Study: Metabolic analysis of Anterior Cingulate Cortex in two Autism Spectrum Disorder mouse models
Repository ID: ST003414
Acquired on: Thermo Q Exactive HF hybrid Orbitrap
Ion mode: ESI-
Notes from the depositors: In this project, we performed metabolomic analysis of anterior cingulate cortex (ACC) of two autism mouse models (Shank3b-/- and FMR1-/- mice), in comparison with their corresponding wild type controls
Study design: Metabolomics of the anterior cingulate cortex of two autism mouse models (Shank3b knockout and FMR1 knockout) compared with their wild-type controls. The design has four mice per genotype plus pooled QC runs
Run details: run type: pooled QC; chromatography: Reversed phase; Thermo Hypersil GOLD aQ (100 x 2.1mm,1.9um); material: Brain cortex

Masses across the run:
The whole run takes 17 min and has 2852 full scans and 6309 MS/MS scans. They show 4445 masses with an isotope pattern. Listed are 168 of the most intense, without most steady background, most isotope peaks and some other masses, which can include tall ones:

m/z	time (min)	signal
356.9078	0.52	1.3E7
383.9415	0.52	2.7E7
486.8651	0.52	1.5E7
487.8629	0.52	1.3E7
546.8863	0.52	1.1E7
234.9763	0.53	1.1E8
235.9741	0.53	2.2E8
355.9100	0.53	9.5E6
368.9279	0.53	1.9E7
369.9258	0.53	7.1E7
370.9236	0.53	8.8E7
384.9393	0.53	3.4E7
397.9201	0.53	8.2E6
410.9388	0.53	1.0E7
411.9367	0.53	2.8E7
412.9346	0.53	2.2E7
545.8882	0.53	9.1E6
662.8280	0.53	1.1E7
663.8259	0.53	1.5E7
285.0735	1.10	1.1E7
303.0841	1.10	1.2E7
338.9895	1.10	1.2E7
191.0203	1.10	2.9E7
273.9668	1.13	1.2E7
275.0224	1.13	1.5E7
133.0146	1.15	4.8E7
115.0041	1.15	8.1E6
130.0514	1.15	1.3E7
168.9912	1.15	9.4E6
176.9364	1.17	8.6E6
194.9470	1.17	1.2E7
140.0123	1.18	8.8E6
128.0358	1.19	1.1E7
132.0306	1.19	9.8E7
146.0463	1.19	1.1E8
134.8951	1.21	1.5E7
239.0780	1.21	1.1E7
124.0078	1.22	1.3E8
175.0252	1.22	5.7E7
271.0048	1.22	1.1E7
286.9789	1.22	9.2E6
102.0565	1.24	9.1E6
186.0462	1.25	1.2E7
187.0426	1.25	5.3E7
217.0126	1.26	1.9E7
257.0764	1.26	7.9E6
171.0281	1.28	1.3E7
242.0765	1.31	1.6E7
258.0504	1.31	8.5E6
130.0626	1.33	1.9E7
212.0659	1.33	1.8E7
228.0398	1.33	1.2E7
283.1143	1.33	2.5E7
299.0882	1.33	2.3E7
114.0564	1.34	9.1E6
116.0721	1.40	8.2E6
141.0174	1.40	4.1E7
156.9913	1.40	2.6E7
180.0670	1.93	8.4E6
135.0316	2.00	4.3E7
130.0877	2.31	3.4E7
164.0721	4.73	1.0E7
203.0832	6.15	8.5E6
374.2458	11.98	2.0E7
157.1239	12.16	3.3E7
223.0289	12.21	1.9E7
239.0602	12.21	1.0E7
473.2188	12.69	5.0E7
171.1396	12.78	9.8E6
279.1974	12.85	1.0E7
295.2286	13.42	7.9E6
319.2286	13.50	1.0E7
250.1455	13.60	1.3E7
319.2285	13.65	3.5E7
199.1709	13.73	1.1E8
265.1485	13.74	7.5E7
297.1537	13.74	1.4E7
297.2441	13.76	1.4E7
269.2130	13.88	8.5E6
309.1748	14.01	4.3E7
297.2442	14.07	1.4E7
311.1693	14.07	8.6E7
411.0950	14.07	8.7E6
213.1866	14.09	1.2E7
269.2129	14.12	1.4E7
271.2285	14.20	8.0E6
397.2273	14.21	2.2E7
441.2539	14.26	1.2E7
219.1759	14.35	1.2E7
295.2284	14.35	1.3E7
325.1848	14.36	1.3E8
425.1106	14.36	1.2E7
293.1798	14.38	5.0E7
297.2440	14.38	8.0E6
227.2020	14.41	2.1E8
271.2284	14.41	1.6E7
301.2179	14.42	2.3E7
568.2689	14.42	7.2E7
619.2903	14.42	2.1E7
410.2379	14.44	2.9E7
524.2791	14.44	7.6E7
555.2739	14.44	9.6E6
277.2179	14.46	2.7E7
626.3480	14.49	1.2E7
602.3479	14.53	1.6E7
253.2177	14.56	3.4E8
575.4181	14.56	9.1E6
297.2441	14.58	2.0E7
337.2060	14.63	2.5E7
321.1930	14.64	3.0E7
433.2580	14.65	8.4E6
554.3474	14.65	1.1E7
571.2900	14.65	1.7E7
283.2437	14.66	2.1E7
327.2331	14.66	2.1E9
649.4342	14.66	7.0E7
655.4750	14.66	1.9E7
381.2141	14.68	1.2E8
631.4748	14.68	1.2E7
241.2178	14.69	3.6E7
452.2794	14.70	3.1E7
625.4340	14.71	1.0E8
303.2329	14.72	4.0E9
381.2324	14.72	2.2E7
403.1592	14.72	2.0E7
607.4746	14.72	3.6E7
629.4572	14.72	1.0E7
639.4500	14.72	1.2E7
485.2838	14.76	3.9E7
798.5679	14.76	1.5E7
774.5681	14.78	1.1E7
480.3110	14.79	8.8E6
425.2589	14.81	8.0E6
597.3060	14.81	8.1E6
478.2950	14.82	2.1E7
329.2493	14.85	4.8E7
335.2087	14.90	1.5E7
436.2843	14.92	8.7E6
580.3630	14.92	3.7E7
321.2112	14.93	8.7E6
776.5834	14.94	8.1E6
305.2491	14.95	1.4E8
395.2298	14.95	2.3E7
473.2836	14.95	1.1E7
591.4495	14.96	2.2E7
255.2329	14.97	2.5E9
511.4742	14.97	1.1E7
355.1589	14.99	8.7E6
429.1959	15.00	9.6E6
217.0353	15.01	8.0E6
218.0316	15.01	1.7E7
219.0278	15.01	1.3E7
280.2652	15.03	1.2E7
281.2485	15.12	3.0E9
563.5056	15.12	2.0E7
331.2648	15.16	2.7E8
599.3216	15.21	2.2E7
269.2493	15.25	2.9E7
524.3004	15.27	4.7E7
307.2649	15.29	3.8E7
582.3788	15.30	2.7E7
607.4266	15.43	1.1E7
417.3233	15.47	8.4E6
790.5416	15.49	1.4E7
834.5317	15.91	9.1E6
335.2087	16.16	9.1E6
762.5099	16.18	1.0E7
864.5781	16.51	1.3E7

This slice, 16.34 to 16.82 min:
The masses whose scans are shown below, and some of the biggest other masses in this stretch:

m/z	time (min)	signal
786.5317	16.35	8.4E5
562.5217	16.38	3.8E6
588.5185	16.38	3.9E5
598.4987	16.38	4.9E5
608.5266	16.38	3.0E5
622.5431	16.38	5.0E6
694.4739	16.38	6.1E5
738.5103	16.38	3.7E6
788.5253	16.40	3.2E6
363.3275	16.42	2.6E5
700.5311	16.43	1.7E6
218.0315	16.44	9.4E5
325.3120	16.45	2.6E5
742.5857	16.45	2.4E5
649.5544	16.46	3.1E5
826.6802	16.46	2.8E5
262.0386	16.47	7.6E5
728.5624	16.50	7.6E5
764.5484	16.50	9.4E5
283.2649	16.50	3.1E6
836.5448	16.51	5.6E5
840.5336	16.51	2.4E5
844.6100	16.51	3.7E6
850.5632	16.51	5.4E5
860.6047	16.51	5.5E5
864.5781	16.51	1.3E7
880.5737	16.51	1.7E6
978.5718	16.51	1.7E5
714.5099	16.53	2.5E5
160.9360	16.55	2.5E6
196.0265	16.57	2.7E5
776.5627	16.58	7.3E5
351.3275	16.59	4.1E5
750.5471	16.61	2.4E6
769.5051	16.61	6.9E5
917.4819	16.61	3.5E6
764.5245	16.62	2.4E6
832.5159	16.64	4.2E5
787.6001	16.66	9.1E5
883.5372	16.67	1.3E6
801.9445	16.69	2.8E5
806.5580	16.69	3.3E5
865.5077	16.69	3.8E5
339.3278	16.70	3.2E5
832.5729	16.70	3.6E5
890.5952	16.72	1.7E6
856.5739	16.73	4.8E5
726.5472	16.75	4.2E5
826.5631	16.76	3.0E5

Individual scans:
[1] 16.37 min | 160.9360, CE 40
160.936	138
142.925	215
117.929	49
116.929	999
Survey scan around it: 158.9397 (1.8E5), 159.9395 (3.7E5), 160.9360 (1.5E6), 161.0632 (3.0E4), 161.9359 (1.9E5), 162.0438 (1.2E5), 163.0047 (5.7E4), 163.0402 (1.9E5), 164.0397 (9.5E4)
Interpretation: Likely inorganic or metal-containing ion. Estimated probability 0.80.

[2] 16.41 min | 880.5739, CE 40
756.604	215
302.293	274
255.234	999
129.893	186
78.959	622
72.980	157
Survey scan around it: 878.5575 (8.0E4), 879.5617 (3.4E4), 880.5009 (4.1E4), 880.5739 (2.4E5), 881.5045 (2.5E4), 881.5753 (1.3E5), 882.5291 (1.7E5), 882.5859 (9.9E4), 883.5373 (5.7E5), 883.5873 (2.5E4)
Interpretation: Ion formula probably C48H83NO11P-. A better scan would help confirm this. Estimated probability 0.73.
Peak formulas, by exact mass:
  m/z 78.959 O3P-
  m/z 255.234 C16H31O2-

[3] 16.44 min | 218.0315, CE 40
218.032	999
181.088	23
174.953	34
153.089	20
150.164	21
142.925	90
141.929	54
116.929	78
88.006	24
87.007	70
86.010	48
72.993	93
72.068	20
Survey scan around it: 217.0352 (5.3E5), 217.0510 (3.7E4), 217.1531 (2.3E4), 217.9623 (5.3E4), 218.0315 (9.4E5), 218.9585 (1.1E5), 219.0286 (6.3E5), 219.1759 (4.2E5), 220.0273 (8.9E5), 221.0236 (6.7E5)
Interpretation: Likely inorganic or metal-containing ion. A better scan would help confirm this. Estimated probability 0.78.

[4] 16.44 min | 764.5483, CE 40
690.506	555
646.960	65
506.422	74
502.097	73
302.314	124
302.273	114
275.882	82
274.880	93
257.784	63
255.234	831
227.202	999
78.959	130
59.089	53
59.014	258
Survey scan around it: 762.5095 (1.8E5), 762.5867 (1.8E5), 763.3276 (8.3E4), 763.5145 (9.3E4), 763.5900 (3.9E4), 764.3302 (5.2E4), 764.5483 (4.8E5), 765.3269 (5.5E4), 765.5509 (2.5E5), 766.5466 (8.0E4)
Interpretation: The fragments point to phosphatidylcholine: PC 14:0_16:0, C38H76NO8P, [M+CH3COO]-.
Peak formulas, by exact mass:
  m/z 59.014 C2H3O2-
  m/z 78.959 O3P-
  m/z 227.202 C14H27O2-
  m/z 255.234 C16H31O2-
  m/z 506.422 C31H56NO4-

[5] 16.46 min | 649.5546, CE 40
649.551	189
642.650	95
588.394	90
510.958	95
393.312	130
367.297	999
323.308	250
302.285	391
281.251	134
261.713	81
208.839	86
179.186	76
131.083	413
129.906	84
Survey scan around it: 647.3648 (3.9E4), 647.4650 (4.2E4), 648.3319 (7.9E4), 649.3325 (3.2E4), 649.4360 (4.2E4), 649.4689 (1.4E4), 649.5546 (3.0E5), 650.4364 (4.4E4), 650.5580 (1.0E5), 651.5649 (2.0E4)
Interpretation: Likely formula C39H74N2O5 ([M-H]-, ion C39H73N2O5-). Estimated probability 0.95.
Peak formulas, by exact mass:
  m/z 131.083 C5H11N2O2-
  m/z 323.308 C20H39N2O-
  m/z 367.297 C21H39N2O3-
  m/z 393.312 C23H41N2O3-
  m/z 649.551 C39H73N2O5- (precursor)

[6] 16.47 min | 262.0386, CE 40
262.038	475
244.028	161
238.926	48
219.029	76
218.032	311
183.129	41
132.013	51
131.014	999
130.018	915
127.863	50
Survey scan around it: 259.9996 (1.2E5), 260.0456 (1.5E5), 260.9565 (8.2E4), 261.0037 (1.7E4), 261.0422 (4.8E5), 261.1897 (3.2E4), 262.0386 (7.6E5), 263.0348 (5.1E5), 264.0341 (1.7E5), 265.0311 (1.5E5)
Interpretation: Likely metal adduct ion. Estimated probability 0.60.

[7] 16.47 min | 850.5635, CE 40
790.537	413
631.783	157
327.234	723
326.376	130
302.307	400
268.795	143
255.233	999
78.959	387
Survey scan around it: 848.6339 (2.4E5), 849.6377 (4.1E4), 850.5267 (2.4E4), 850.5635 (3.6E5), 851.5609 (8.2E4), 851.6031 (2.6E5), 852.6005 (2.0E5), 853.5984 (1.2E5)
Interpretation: [M+HCOO]- of PC 16:0_22:6, C46H80NO8P (rule-based lipid annotation).
Peak formulas, by exact mass:
  m/z 78.959 O3P-
  m/z 255.233 C16H31O2-
  m/z 302.307 C18H40NO2-
  m/z 327.234 C22H31O2-

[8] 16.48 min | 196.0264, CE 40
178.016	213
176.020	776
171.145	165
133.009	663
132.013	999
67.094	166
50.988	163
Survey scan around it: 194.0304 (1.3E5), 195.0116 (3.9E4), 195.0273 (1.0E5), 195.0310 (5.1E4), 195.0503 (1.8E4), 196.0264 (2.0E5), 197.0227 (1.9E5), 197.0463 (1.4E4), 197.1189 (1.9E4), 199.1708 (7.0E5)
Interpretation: Precursor loses H2O to 178.016, HF to 176.020. No confident formula. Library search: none.

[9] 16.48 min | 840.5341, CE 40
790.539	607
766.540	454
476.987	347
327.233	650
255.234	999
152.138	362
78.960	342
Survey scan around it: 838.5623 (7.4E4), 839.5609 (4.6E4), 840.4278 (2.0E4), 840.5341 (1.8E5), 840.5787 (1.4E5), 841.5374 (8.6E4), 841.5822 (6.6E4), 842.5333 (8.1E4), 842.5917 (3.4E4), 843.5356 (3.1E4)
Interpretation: Comes out with scan 7, and together they fit one molecule, C46H80NO8P, as [M+HCOO]- there and [M+Cl]- here. That would make the ion C46H80ClNO8P-.
Peak formulas, by exact mass:
  m/z 255.234 C16H31O2-
  m/z 327.233 C22H31O2-
  m/z 790.539 C45H77NO8P- loss of CH3Cl

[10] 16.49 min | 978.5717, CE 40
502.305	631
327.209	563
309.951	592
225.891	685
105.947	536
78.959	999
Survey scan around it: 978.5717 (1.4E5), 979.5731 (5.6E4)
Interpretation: The ion is C50H84F3NO12P-. Another ion of the same compound would help confirm this. Estimated probability 0.93.
Peak formulas, by exact mass:
  m/z 78.959 O3P-
  m/z 309.951 C9H2F3O7P-•

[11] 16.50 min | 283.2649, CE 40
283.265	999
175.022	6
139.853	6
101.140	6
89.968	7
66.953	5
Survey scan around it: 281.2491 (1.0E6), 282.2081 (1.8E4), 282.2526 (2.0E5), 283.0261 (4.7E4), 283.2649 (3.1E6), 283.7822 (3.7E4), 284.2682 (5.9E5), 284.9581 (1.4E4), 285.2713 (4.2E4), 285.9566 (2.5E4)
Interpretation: Ion formula probably C18H35O2-. May be an in-source fragment.

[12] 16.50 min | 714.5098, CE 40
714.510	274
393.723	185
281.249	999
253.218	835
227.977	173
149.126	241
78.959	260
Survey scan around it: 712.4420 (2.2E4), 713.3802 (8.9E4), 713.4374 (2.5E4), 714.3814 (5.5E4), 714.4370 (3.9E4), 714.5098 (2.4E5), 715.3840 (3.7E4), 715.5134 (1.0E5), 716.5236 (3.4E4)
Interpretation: Likely formula C39H74NO8P ([M-H]-, ion C39H73NO8P-). Estimated probability 0.95.
Peak formulas, by exact mass:
  m/z 78.959 O3P-
  m/z 253.218 C16H29O2-
  m/z 281.249 C18H33O2-
  m/z 714.510 C39H73NO8P- (precursor)

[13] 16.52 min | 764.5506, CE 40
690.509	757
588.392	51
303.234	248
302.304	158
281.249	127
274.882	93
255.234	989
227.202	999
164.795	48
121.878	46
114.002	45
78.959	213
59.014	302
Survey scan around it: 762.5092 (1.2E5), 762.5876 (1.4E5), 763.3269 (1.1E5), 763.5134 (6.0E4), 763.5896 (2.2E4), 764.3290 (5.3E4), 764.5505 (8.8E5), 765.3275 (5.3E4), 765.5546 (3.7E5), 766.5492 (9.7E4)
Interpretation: [M+CH3COO]- of PC 30:0, C38H76NO8P. Estimated probability 0.97.
Peak formulas, by exact mass:
  m/z 59.014 C2H3O2-
  m/z 78.959 O3P-
  m/z 227.202 C14H27O2-
  m/z 255.234 C16H31O2-
  m/z 281.249 C18H33O2-
  m/z 303.234 C20H31O2-
  m/z 690.509 C37H73NO8P- loss of C3H6O2

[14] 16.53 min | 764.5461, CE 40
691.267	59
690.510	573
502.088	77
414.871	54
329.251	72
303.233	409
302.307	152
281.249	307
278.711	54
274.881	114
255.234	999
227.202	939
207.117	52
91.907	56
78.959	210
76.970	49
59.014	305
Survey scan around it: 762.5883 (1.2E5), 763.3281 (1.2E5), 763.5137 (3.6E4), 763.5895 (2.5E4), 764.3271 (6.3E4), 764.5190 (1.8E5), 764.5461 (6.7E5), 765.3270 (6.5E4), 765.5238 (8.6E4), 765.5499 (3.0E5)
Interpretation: Level 3: PC 14:0_16:0 | C38H76NO8P | [M+CH3COO]-. The spectrum gives chain length, not branching or attachment site.
Peak formulas, by exact mass:
  m/z 59.014 C2H3O2-
  m/z 78.959 O3P-
  m/z 207.117 C9H20O3P-
  m/z 227.202 C14H27O2-
  m/z 255.234 C16H31O2-
  m/z 281.249 C18H33O2-
  m/z 302.307 C18H40NO2-
  m/z 690.510 C37H73NO8P- loss of C3H6O2

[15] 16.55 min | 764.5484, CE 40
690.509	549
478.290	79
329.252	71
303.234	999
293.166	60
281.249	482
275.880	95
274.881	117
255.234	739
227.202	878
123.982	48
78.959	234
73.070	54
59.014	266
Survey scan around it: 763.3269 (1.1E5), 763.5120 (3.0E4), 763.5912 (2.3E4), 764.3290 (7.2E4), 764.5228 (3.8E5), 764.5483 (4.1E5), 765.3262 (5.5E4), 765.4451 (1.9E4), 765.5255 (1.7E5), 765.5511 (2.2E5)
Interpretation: [M+CH3COO]- of PC 30:0, C38H76NO8P. Estimated probability 0.97.
Peak formulas, by exact mass:
  m/z 59.014 C2H3O2-
  m/z 78.959 O3P-
  m/z 227.202 C14H27O2-
  m/z 255.234 C16H31O2-
  m/z 281.249 C18H33O2-
  m/z 303.234 C20H31O2-
  m/z 690.509 C37H73NO8P- loss of C3H6O2

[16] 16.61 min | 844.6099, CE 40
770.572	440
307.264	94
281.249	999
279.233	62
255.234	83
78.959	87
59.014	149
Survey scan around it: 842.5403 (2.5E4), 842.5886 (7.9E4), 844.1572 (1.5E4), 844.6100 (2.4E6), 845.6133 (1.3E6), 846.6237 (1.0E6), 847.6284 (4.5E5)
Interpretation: PC 18:1_18:1, C44H84NO8P, [M+CH3COO]-; phosphatidylcholine by its class-specific fragments. Double-bond positions are not determined.
Peak formulas, by exact mass:
  m/z 59.014 C2H3O2-
  m/z 78.959 O3P-
  m/z 255.234 C16H31O2-
  m/z 279.233 C18H31O2-
  m/z 281.249 C18H33O2-
  m/z 307.264 C20H35O2-
  m/z 770.572 C43H81NO8P- loss of C3H6O2

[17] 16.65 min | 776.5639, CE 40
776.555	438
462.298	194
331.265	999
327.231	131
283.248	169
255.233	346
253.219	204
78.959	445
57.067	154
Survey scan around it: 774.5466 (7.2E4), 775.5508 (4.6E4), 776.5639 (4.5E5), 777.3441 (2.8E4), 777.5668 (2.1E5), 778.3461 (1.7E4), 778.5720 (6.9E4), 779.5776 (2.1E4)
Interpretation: Tentatively the lipid PE O-40:6 (C45H80NO7P, [M-H]-). A better scan would help confirm this. Estimated probability 0.65.
Peak formulas, by exact mass:
  m/z 78.959 O3P-
  m/z 253.219 C16H29O2-
  m/z 255.233 C16H31O2-
  m/z 327.231 C15H36O5P-
  m/z 331.265 C22H35O2-
  m/z 776.555 C45H79NO7P- (precursor)

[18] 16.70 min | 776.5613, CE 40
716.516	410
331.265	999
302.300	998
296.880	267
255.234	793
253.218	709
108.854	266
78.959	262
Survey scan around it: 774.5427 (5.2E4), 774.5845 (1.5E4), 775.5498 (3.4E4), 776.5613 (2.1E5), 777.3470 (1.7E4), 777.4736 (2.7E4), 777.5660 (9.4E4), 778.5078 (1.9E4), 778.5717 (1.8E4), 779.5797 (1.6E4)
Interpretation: Tentatively the lipid PE O-40:6 (C45H80NO7P, [M-H]-). A better scan would help confirm this. Estimated probability 0.67.
Peak formulas, by exact mass:
  m/z 78.959 O3P-
  m/z 253.218 C16H29O2-
  m/z 255.234 C16H31O2-
  m/z 331.265 C22H35O2-
  m/z 716.516 C43H73O6P-•

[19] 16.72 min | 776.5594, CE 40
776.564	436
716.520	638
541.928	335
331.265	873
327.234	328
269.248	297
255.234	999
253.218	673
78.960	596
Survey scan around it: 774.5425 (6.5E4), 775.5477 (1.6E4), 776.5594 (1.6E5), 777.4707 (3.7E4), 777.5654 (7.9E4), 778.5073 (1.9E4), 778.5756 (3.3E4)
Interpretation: Tentatively the lipid PE O-40:6 (C45H80NO7P, [M-H]-). A better scan would help confirm this. Estimated probability 0.55.
Peak formulas, by exact mass:
  m/z 78.960 O3P-
  m/z 253.218 C16H29O2-
  m/z 255.234 C16H31O2-
  m/z 327.234 C22H31O2-
  m/z 331.265 C22H35O2-
  m/z 776.564 C45H79NO7P- (precursor)

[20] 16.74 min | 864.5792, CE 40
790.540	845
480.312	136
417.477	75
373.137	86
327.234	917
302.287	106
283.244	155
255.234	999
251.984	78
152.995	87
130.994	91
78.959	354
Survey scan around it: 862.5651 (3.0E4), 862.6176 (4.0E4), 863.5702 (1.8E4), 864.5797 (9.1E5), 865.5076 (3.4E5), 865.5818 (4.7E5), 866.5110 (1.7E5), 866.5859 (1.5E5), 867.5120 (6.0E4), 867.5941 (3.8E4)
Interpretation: This mass peaks at the same time as that of scan 7, and together they fit one molecule, C46H80NO8P, as [M+HCOO]- there and [M+CH3COO]- here. PC 16:0_22:6, C46H80NO8P, [M+CH3COO]-; phosphatidylcholine by its class-specific fragments.
Peak formulas, by exact mass:
  m/z 78.959 O3P-
  m/z 255.234 C16H31O2-
  m/z 283.244 C21H31-
  m/z 302.287 C21H36N-
  m/z 327.234 C22H31O2-
  m/z 790.540 C45H77NO8P- loss of C3H6O2

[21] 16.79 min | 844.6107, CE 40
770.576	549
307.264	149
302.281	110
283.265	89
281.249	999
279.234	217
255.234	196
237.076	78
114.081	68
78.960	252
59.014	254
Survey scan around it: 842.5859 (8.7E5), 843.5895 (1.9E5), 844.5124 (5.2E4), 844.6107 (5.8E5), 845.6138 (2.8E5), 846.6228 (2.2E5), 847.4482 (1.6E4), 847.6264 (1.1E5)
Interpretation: Level 3: PC 18:1_18:1 | C44H84NO8P | [M+CH3COO]-. Chain lengths come from the fragments; sn-positions and double-bond positions are open.
Peak formulas, by exact mass:
  m/z 59.014 C2H3O2-
  m/z 78.960 O3P-
  m/z 255.234 C16H31O2-
  m/z 279.234 C18H31O2-
  m/z 281.249 C18H33O2-
  m/z 283.265 C18H35O2-

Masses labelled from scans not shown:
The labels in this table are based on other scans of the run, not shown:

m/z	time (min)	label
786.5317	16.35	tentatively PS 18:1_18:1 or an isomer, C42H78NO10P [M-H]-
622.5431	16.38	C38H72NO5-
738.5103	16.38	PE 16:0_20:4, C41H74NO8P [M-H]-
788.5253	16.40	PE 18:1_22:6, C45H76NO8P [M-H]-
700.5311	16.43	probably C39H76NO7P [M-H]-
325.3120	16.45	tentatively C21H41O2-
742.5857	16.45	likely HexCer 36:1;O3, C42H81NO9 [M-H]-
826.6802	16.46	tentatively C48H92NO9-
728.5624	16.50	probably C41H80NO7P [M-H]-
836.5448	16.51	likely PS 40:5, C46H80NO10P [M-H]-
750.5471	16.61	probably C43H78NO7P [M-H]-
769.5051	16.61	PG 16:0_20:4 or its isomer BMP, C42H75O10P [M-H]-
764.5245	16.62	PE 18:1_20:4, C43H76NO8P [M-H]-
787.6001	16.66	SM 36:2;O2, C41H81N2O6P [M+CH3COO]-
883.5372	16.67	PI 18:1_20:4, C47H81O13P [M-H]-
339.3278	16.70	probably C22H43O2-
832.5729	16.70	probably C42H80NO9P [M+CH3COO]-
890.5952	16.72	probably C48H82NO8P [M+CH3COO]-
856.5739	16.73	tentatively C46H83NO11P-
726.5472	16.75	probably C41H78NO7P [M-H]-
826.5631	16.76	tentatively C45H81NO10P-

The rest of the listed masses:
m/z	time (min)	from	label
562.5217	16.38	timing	probably [M-H]- of the molecule that gives 622.5431 (C36H69NO3)
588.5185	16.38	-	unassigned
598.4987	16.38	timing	probably [M+Cl]- of the molecule that gives 622.5431 (C36H69NO3)
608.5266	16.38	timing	probably [M+HCOO]- of the molecule that gives 622.5431 (C36H69NO3)
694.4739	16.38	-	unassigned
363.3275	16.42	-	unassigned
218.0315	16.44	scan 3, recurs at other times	probably an inorganic or metal-containing ion (perhaps background, or a peak's tail)
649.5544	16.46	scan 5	probably C39H74N2O5 [M-H]-
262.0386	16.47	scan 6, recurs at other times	probably a metal adduct ion (perhaps background, or a peak's tail)
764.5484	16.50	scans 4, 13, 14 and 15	PC 14:0_16:0, C38H76NO8P [M+CH3COO]-
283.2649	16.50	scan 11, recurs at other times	tentatively C18H35O2- (perhaps background, or a peak's tail)
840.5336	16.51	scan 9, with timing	probably [M+Cl]- of the molecule that gives 864.5781 (PC 16:0_22:6)
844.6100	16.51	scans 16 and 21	PC 18:1_18:1, C44H84NO8P [M+CH3COO]-
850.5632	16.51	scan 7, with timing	probably [M+HCOO]- of the molecule that gives 864.5781 (PC 16:0_22:6)
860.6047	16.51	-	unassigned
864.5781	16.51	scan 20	PC 16:0_22:6, C46H80NO8P [M+CH3COO]-
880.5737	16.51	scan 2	tentatively C48H83NO11P-
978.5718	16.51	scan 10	probably C50H84F3NO12P-
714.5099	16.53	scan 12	probably C39H74NO8P [M-H]-
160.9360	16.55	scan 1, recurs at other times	probably an inorganic or metal-containing ion (perhaps background, or a peak's tail)
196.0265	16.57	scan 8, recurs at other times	unassigned (perhaps background, or a peak's tail)
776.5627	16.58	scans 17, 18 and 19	tentatively PE O-40:6, C45H80NO7P [M-H]-
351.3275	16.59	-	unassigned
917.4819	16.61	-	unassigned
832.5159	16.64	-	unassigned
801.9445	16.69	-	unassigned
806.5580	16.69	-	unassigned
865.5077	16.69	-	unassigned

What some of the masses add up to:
- At 16.38 min, 4 masses probably come from one molecule, C36H69NO3: 622.5431 [M+CH3COO]-, 562.5217 [M-H]-, 608.5266 [M+HCOO]- and 598.4987 [M+Cl]-.
- At 16.51 min, 3 masses probably come from one molecule, PC 16:0_22:6 (C46H80NO8P): 864.5781 [M+CH3COO]-, 850.5632 [M+HCOO]- and 840.5336 [M+Cl]-.